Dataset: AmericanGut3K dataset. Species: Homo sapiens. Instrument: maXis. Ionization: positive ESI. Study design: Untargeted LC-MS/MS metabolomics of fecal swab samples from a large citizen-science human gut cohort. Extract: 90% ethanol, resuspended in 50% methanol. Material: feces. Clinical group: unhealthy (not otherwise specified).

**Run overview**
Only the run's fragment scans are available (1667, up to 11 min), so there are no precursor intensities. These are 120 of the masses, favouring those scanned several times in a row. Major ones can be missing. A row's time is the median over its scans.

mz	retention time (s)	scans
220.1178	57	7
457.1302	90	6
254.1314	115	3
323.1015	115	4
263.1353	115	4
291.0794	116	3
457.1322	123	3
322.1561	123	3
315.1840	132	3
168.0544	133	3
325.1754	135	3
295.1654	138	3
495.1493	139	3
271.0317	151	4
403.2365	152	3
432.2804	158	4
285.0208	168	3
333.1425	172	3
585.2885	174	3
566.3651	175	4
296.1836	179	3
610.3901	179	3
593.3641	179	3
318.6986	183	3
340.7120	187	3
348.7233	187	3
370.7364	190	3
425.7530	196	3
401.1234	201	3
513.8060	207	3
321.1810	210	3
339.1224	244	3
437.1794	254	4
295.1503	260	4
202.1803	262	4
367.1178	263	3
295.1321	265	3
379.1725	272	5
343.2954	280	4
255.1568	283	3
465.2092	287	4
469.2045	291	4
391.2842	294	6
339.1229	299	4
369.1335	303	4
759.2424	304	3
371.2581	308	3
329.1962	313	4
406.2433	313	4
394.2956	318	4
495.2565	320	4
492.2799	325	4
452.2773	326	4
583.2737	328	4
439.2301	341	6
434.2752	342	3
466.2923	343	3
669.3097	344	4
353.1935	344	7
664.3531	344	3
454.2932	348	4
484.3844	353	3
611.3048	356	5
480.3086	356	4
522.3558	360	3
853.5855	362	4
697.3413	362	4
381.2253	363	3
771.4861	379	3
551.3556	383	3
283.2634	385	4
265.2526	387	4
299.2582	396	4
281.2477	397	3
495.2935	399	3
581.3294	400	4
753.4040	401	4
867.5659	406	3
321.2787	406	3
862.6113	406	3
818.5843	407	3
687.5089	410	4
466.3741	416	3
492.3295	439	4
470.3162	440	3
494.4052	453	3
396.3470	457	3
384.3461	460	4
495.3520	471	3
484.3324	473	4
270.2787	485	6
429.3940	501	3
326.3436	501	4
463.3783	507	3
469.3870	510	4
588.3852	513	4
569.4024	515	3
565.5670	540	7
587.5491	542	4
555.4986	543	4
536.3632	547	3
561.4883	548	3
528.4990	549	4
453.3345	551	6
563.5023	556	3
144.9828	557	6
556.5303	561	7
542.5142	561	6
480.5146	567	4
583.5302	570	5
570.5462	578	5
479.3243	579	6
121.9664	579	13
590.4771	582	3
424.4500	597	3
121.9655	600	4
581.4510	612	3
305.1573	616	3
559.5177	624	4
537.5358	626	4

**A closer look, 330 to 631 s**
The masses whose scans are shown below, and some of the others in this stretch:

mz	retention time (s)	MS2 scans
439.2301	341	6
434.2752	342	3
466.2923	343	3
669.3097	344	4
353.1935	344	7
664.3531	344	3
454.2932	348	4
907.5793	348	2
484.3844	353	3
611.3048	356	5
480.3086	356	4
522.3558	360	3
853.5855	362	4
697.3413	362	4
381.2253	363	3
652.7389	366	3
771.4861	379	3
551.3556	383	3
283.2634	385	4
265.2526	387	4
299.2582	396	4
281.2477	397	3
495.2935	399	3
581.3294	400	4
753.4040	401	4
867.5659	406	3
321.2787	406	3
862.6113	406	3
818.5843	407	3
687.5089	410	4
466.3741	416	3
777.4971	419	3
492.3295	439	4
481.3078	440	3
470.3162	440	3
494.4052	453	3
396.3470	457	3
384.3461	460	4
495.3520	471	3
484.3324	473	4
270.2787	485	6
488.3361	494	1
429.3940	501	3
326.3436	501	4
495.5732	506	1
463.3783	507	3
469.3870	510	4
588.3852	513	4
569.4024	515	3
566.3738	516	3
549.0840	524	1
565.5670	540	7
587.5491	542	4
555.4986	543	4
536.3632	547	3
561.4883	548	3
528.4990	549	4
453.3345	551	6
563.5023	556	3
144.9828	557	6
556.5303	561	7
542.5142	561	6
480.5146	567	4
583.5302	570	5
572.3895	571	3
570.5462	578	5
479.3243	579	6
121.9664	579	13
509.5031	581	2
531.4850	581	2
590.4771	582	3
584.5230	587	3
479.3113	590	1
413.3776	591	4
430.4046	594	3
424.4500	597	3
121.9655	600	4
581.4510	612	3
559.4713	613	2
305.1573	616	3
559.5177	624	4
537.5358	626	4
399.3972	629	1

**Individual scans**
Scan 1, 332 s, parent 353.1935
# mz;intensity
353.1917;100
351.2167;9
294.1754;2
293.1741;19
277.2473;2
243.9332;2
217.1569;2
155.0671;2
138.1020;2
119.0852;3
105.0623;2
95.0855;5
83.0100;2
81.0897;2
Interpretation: Composition C17H30NaO6+; not identified further.
Peak assignments: 83.0100 C2H4NaO2+; 95.0855 C7H11+; 119.0852 C9H11+; 155.0671 C6H12NaO3+; 217.1569 C13H22NaO+; 353.1917 C17H30NaO6+ precursor

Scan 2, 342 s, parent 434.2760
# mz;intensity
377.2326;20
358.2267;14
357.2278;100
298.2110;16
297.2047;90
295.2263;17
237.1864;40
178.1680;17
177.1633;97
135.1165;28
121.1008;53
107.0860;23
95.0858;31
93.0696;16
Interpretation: Ion C21H40NO8+, likely [M+NH4]+ of C21H36O8; structure open.
Structure candidates for C21H36O8 [M+NH4]+, most likely first: [7-acetyloxy-4,4-bis(3-acetyloxypropyl)heptyl] acetate, CC(=O)OCCCC(CCCOC(C)=O)(CCCOC(C)=O)CCCOC(C)=O, p=0.07; [(2S,3S,4R)-2,3,4-triacetyloxytridecyl] acetate, CCCCCCCCCC(OC(C)=O)C(OC(C)=O)C(COC(C)=O)OC(C)=O, p=0.05; none of these, p=0.88
Peak assignments: 93.0696 C7H9+; 95.0858 C7H11+; 107.0860 C8H11+; 121.1008 C9H13+; 135.1165 C10H15+; 177.1633 C13H21+; 295.2263 C18H31O3+; 297.2047 C17H29O4+; 357.2278 C19H33O6+ loss of C2H7NO2

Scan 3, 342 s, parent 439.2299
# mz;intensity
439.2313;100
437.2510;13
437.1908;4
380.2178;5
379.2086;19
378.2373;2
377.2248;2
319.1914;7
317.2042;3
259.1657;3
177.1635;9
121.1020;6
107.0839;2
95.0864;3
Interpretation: Elutes with scan 2, and the two masses fit one molecule, C21H36O8, as [M+NH4]+ there and [M+Na]+ here. That would make the ion C21H36NaO8+.
Peak assignments: 95.0864 C7H11+; 121.1020 C9H13+; 177.1635 C13H21+; 259.1657 C15H24NaO2+; 319.1914 C19H27O4+; 379.2086 C19H32NaO6+ loss of C2H4O2; 439.2313 C21H36NaO8+ precursor

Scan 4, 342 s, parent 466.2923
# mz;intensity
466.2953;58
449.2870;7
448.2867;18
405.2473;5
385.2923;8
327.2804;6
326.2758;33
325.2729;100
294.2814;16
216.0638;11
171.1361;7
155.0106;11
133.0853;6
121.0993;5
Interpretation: Lipid: LPE 17:1 (C22H44NO7P, [M+H]+). The chain is known only by its carbons and double bonds.
Peak assignments: 155.0106 C3H8O5P+; 216.0638 C5H15NO6P+; 325.2729 C20H37O3+; 466.2953 C22H45NO7P+ precursor

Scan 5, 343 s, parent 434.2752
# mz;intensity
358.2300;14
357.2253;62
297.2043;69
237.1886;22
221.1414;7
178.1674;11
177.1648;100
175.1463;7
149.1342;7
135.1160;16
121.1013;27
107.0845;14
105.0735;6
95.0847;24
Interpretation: Ion C21H40NO8+, likely [M+NH4]+ of C21H36O8; structure open. Likely class: Carboxylic acids and derivatives.
Structure candidates for C21H36O8 [M+NH4]+, most likely first: [7-acetyloxy-4,4-bis(3-acetyloxypropyl)heptyl] acetate, CC(=O)OCCCC(CCCOC(C)=O)(CCCOC(C)=O)CCCOC(C)=O, p=0.07; [(2S,3S,4R)-2,3,4-triacetyloxytridecyl] acetate, CCCCCCCCCC(OC(C)=O)C(OC(C)=O)C(COC(C)=O)OC(C)=O, p=0.05; none of these, p=0.88
Peak assignments: 95.0847 C7H11+; 107.0845 C8H11+; 121.1013 C9H13+; 135.1160 C10H15+; 177.1648 C13H21+; 297.2043 C17H29O4+; 357.2253 C19H33O6+ loss of C2H7NO2

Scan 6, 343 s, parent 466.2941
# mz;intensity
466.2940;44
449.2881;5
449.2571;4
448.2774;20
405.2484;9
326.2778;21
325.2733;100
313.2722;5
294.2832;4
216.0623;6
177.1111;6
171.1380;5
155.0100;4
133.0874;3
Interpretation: Fragments are those of a lysophosphatidylethanolamine. Mass fits LPE 17:1, C22H44NO7P, as [M+H]+.
Peak assignments: 171.1380 C10H19O2+; 177.1111 C8H17O4+; 216.0623 C5H15NO6P+; 313.2722 C19H37O3+; 325.2733 C20H37O3+; 466.2940 C22H45NO7P+ precursor

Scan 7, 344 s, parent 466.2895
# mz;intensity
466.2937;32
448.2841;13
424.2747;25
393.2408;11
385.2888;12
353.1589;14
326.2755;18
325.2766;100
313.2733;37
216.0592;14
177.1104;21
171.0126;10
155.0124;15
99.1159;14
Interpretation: Composition C22H45NO7P+; not identified further. A better scan would help confirm this.

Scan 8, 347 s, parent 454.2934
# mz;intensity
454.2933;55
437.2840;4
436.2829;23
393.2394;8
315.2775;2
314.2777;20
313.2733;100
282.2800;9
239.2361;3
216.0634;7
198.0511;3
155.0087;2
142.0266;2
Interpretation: Level 3: LPE 16:0 | C21H44NO7P | [M+H]+.
Peak assignments: 216.0634 C5H15NO6P+; 282.2800 C18H36NO+; 313.2733 C19H37O3+; 393.2394 C19H38O6P+ loss of C2H7NO; 436.2829 C21H43NO6P+ loss of H2O; 454.2933 C21H45NO7P+ precursor

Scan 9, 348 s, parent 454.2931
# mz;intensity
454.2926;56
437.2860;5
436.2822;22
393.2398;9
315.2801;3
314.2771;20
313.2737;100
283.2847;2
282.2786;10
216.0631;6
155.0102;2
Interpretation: lysophosphatidylethanolamine; LPE 16:0; C21H44NO7P; [M+H]+.
Peak assignments: 216.0631 C5H15NO6P+; 282.2786 C18H36NO+; 313.2737 C19H37O3+; 393.2398 C19H38O6P+ loss of C2H7NO; 436.2822 C21H43NO6P+ loss of H2O; 454.2926 C21H45NO7P+ precursor

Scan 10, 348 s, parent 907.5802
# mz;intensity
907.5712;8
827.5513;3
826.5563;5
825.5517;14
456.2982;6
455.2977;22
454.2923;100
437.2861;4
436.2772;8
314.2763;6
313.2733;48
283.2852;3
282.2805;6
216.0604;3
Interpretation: Appears at about the same time as scan 8, and the two masses fit one molecule, C21H44NO7P, as [M+H]+ there and [2M+H]+ here. That would make the ion C42H89N2O14P2+.
Peak assignments: 282.2805 C18H36NO+; 313.2733 C19H37O3+; 907.5712 C42H89N2O14P2+ precursor

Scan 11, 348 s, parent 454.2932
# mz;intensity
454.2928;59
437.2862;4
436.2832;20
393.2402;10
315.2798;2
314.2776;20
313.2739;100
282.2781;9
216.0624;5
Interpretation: [M+H]+ of LPE 16:0, C21H44NO7P (rule-based lipid annotation).
Peak assignments: 216.0624 C5H15NO6P+; 282.2781 C18H36NO+; 313.2739 C19H37O3+; 393.2402 C19H38O6P+ loss of C2H7NO; 436.2832 C21H43NO6P+ loss of H2O; 454.2928 C21H45NO7P+ precursor

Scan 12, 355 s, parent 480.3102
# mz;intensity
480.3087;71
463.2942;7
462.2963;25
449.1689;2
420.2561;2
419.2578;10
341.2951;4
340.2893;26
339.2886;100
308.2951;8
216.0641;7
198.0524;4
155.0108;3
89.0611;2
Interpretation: LPE 18:1, C23H46NO7P, [M+H]+; lysophosphatidylethanolamine by its class-specific fragments. The chain is known only by its carbons and double bonds.
Peak assignments: 308.2951 C20H38NO+; 339.2886 C21H39O3+; 419.2578 C21H40O6P+ loss of C2H7NO; 462.2963 C23H45NO6P+ loss of H2O; 480.3087 C23H47NO7P+ precursor

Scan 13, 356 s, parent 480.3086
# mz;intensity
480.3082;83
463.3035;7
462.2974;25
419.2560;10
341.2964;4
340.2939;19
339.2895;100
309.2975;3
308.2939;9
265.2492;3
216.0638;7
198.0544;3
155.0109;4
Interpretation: Lipid: LPE 18:1 (C23H46NO7P, [M+H]+). Double-bond position and branching are not determined.
Peak assignments: 155.0109 C3H8O5P+; 216.0638 C5H15NO6P+; 308.2939 C20H38NO+; 339.2895 C21H39O3+; 419.2560 C21H40O6P+ loss of C2H7NO; 462.2974 C23H45NO6P+ loss of H2O; 480.3082 C23H47NO7P+ precursor

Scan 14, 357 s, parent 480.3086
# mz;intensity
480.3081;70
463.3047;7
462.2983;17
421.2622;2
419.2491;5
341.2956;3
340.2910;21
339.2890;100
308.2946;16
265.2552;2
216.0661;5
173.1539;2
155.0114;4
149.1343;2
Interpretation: lysophosphatidylethanolamine; LPE 18:1; C23H46NO7P; [M+H]+.
Peak assignments: 308.2946 C20H38NO+; 339.2890 C21H39O3+; 462.2983 C23H45NO6P+ loss of H2O; 480.3081 C23H47NO7P+ precursor

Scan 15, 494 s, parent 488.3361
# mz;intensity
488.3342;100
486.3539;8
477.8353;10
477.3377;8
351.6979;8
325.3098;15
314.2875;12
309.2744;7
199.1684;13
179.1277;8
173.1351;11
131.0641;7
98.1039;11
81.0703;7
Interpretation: Tentative composition C27H47NNaO5+. Another ion of the same compound would help confirm this.

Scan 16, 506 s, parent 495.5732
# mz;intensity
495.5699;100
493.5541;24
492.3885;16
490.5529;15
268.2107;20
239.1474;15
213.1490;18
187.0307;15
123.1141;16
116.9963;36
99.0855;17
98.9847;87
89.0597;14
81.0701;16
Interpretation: Fragments with one fitting formula: 89.0597 C4H9O2+, 81.0701 C6H9+. Often a marker: 89.0597 (polyethylene glycol unit); isomers are possible. No confident formula. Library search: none.

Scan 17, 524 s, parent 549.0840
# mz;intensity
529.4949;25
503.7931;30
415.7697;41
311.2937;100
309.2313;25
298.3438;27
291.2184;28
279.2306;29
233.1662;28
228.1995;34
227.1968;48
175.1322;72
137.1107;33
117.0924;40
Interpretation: No confident formula. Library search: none.

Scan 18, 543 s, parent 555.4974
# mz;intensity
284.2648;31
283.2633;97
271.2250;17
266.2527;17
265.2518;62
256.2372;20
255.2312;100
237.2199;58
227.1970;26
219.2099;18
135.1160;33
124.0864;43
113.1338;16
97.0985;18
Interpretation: [M+H]+ of C34H66O5; a weak lead is 11-(11-hydroxyhexadecanoyloxy)octadecanoic acid, CCCCCCCC(CCCCCCCCCC(=O)O)OC(=O)CCCCCCCCCC(O)CCCCC or something close to it.
Peak assignments: 135.1160 C10H15+; 219.2099 C16H27+; 237.2199 C16H29O+; 255.2312 C16H31O2+; 265.2518 C18H33O+; 271.2250 C16H31O3+; 283.2633 C18H35O2+

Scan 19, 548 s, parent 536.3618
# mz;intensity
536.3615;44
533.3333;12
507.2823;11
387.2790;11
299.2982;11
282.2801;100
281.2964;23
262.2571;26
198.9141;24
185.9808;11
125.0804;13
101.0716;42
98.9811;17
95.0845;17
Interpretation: Fragments with one fitting formula: 101.0716 C4H9N2O+. No confident formula. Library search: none.

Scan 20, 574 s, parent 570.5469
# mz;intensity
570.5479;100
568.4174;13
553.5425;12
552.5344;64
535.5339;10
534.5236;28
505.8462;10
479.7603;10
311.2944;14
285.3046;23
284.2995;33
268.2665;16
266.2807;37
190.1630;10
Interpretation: Probably Cer 35:0;O3, C35H71NO4, as [M+H]+.

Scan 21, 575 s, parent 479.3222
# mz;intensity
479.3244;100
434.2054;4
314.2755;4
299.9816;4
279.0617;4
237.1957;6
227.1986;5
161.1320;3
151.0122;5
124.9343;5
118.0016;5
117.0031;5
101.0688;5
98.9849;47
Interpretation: Fragments with one fitting formula: 161.1320 C12H17+. No confident formula. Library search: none.

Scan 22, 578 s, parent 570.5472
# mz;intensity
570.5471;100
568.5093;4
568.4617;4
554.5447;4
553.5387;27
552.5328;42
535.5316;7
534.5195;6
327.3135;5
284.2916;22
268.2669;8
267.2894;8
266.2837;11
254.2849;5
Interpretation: Composition C35H72NO4+; not identified further. A better scan would help confirm this.

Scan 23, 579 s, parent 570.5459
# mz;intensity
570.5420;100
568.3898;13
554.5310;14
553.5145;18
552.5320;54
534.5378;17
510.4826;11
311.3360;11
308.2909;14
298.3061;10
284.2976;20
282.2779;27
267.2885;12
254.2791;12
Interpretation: Tentative composition C35H72NO4+. A better scan would help confirm this.

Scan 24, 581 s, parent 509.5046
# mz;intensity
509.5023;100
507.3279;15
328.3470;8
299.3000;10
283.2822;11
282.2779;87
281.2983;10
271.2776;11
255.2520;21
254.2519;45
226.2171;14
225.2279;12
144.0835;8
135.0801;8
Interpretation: Tentative composition C32H65N2O2+. A better scan would help confirm this.

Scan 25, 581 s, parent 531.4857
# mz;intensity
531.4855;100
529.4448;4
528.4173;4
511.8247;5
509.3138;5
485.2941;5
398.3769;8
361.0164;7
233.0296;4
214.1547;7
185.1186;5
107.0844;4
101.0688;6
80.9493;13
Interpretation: Tentative composition C32H64N2NaO2+. Another ion of the same compound would help confirm this.

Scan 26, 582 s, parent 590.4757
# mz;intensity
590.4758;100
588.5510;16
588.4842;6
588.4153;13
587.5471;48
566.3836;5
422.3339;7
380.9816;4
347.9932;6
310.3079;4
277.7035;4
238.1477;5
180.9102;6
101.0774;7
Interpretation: Tentative composition C34H65NNaO5+. Another ion of the same compound would help confirm this.

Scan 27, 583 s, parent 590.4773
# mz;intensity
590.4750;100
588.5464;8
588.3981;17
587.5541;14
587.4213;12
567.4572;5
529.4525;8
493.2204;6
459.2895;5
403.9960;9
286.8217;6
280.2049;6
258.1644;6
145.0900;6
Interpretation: Tentative composition C36H64NO5+. A better scan would help confirm this.

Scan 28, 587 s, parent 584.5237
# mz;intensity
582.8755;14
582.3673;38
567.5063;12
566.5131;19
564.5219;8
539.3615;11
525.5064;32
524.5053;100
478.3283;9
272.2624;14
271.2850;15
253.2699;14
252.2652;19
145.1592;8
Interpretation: Tentative composition C35H70NO5+.

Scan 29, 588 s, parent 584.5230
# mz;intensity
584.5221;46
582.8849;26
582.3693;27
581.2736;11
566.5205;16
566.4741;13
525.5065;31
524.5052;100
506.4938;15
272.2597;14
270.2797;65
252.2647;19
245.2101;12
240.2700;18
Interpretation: Tentative composition C35H70NO5+.
Peak assignments: 240.2700 C16H34N+; 245.2101 C14H29O3+; 270.2797 C17H36NO+; 272.2597 C16H34NO2+; 506.4938 C33H64NO2+ loss of C2H6O3; 524.5052 C33H66NO3+ loss of C2H4O2; 584.5221 C35H70NO5+ precursor

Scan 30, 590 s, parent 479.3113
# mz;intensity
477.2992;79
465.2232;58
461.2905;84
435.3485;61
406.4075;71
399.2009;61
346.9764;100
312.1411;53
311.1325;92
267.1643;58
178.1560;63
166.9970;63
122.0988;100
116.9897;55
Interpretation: Tentative composition C24H48O7P+. A better scan would help confirm this.

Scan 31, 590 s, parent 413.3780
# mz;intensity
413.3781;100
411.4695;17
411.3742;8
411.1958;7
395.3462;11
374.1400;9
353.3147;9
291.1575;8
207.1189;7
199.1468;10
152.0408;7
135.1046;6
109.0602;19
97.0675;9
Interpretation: Composition C29H49O+; not identified further. A better scan would help confirm this.

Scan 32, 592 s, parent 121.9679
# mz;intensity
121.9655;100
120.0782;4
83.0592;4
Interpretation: Reads as inorganic or metal-containing ion. A better scan would help confirm this.

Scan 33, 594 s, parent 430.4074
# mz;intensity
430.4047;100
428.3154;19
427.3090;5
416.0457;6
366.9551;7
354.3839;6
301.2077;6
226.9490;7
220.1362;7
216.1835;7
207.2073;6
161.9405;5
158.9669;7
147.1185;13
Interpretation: Tentative composition C29H52NO+. A better scan would help confirm this.

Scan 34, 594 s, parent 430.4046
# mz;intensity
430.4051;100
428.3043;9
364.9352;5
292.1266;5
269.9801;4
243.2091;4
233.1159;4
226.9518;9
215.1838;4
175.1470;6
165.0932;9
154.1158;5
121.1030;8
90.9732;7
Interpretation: Tentative composition C29H52NO+. A better scan would help confirm this.

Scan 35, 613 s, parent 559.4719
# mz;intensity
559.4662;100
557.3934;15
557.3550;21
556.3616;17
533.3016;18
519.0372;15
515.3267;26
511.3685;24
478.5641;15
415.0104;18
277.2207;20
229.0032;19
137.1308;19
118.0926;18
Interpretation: Tentative composition C34H64NaO4+. Another ion of the same compound would help confirm this.

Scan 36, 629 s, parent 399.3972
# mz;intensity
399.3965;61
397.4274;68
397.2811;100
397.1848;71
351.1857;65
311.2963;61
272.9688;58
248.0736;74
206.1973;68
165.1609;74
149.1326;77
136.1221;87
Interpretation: Tentative composition C29H51+. A better scan would help confirm this.

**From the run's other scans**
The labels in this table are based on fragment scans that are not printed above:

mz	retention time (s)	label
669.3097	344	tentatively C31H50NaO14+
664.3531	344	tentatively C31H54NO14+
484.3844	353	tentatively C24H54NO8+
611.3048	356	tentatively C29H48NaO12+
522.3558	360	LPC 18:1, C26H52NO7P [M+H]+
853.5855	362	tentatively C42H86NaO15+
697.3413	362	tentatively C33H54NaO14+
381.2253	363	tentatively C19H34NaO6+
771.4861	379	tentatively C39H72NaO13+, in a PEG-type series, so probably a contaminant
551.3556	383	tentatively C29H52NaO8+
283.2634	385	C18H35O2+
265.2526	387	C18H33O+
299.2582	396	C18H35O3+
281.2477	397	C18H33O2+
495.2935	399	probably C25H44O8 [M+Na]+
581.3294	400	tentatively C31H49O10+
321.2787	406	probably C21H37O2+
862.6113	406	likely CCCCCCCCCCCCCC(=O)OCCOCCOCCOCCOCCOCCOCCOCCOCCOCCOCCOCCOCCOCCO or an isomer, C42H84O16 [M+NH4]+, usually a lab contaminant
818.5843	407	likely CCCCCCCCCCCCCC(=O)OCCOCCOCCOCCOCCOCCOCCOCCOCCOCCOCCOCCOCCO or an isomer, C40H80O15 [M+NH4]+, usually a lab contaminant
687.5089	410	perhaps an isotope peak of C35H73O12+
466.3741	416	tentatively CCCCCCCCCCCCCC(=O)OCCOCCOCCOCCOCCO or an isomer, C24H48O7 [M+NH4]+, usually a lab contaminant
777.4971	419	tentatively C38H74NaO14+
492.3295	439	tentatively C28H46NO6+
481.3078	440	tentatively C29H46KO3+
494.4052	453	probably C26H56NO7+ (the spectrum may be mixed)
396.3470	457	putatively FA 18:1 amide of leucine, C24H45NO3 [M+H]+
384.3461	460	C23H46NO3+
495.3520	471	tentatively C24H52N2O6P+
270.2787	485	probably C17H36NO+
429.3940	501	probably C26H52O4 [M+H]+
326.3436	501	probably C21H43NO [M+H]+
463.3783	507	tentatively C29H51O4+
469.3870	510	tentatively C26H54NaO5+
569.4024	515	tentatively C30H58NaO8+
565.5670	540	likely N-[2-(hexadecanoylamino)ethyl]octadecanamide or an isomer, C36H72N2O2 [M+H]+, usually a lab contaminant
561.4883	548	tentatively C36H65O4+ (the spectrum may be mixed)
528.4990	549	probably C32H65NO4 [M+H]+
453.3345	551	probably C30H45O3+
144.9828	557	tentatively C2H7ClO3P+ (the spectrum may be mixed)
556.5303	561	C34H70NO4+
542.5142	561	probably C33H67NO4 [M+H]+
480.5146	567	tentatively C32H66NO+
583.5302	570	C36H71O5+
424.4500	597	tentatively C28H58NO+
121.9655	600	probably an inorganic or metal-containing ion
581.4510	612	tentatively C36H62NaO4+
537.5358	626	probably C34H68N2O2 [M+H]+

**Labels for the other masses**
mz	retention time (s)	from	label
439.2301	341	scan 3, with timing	probably [M+Na]+ of the molecule that gives 434.2752 (C21H36O8)
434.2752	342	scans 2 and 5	probably C21H36O8 [M+NH4]+
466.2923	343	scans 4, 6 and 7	LPE 17:1, C22H44NO7P [M+H]+
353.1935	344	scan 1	C17H30NaO6+
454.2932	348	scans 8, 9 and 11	LPE 16:0, C21H44NO7P [M+H]+
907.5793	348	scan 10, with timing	probably [2M+H]+ of the molecule that gives 454.2932 (LPE 16:0)
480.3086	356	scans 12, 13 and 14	LPE 18:1, C23H46NO7P [M+H]+
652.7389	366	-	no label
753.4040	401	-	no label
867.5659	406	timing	probably [M+Na]+ of the molecule that gives 862.6113 (C42H84O16), usually a lab contaminant
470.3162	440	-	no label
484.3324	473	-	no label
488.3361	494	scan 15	tentatively C27H47NNaO5+
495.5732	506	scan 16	no label
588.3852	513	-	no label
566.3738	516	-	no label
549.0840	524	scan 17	no label
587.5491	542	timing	probably [M+Na]+ of the molecule that gives 565.5670 (likely N-[2-(hexadecanoylamino)ethyl]octadecanamide or an isomer), usually a lab contaminant
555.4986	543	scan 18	tentatively 11-(11-hydroxyhexadecanoyloxy)octadecanoic acid or an isomer, C34H66O5 [M+H]+
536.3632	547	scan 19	no label
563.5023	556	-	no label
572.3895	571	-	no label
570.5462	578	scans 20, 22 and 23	likely Cer 35:0;O3, C35H71NO4 [M+H]+
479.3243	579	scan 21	no label
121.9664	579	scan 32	probably an inorganic or metal-containing ion
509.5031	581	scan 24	tentatively C32H65N2O2+
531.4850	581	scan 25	tentatively C32H64N2NaO2+
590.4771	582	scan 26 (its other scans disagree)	tentatively C34H65NNaO5+
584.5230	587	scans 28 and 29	tentatively C35H70NO5+
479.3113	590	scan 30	tentatively C24H48O7P+
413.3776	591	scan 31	probably C29H49O+
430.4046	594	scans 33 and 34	tentatively C29H52NO+
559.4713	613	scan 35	tentatively C34H64NaO4+
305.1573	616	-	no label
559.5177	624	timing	probably [M+Na]+ of the molecule that gives 537.5358 (C34H68N2O2)
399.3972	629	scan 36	tentatively C29H51+

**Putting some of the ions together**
- At 342 s, 2 masses probably come from one molecule, C21H36O8: 434.2752 [M+NH4]+ and 439.2301 [M+Na]+.
- At 348 s, 2 masses probably come from one molecule, LPE 16:0 (C21H44NO7P): 454.2932 [M+H]+ and 907.5793 [2M+H]+.
- At 406 s, 2 masses probably come from one molecule, likely CCCCCCCCCCCCCC(=O)OCCOCCOCCOCCOCCOCCOCCOCCOCCOCCOCCOCCOCCOCCO or an isomer (C42H84O16), usually a lab contaminant: 862.6113 [M+NH4]+ and 867.5659 [M+Na]+.
- At 540 s, 2 masses probably come from one molecule, likely N-[2-(hexadecanoylamino)ethyl]octadecanamide or an isomer (C36H72N2O2), usually a lab contaminant: 565.5670 [M+H]+ and 587.5491 [M+Na]+.
- At 626 s, 2 masses probably come from one molecule, C34H68N2O2: 537.5358 [M+H]+ and 559.5177 [M+Na]+.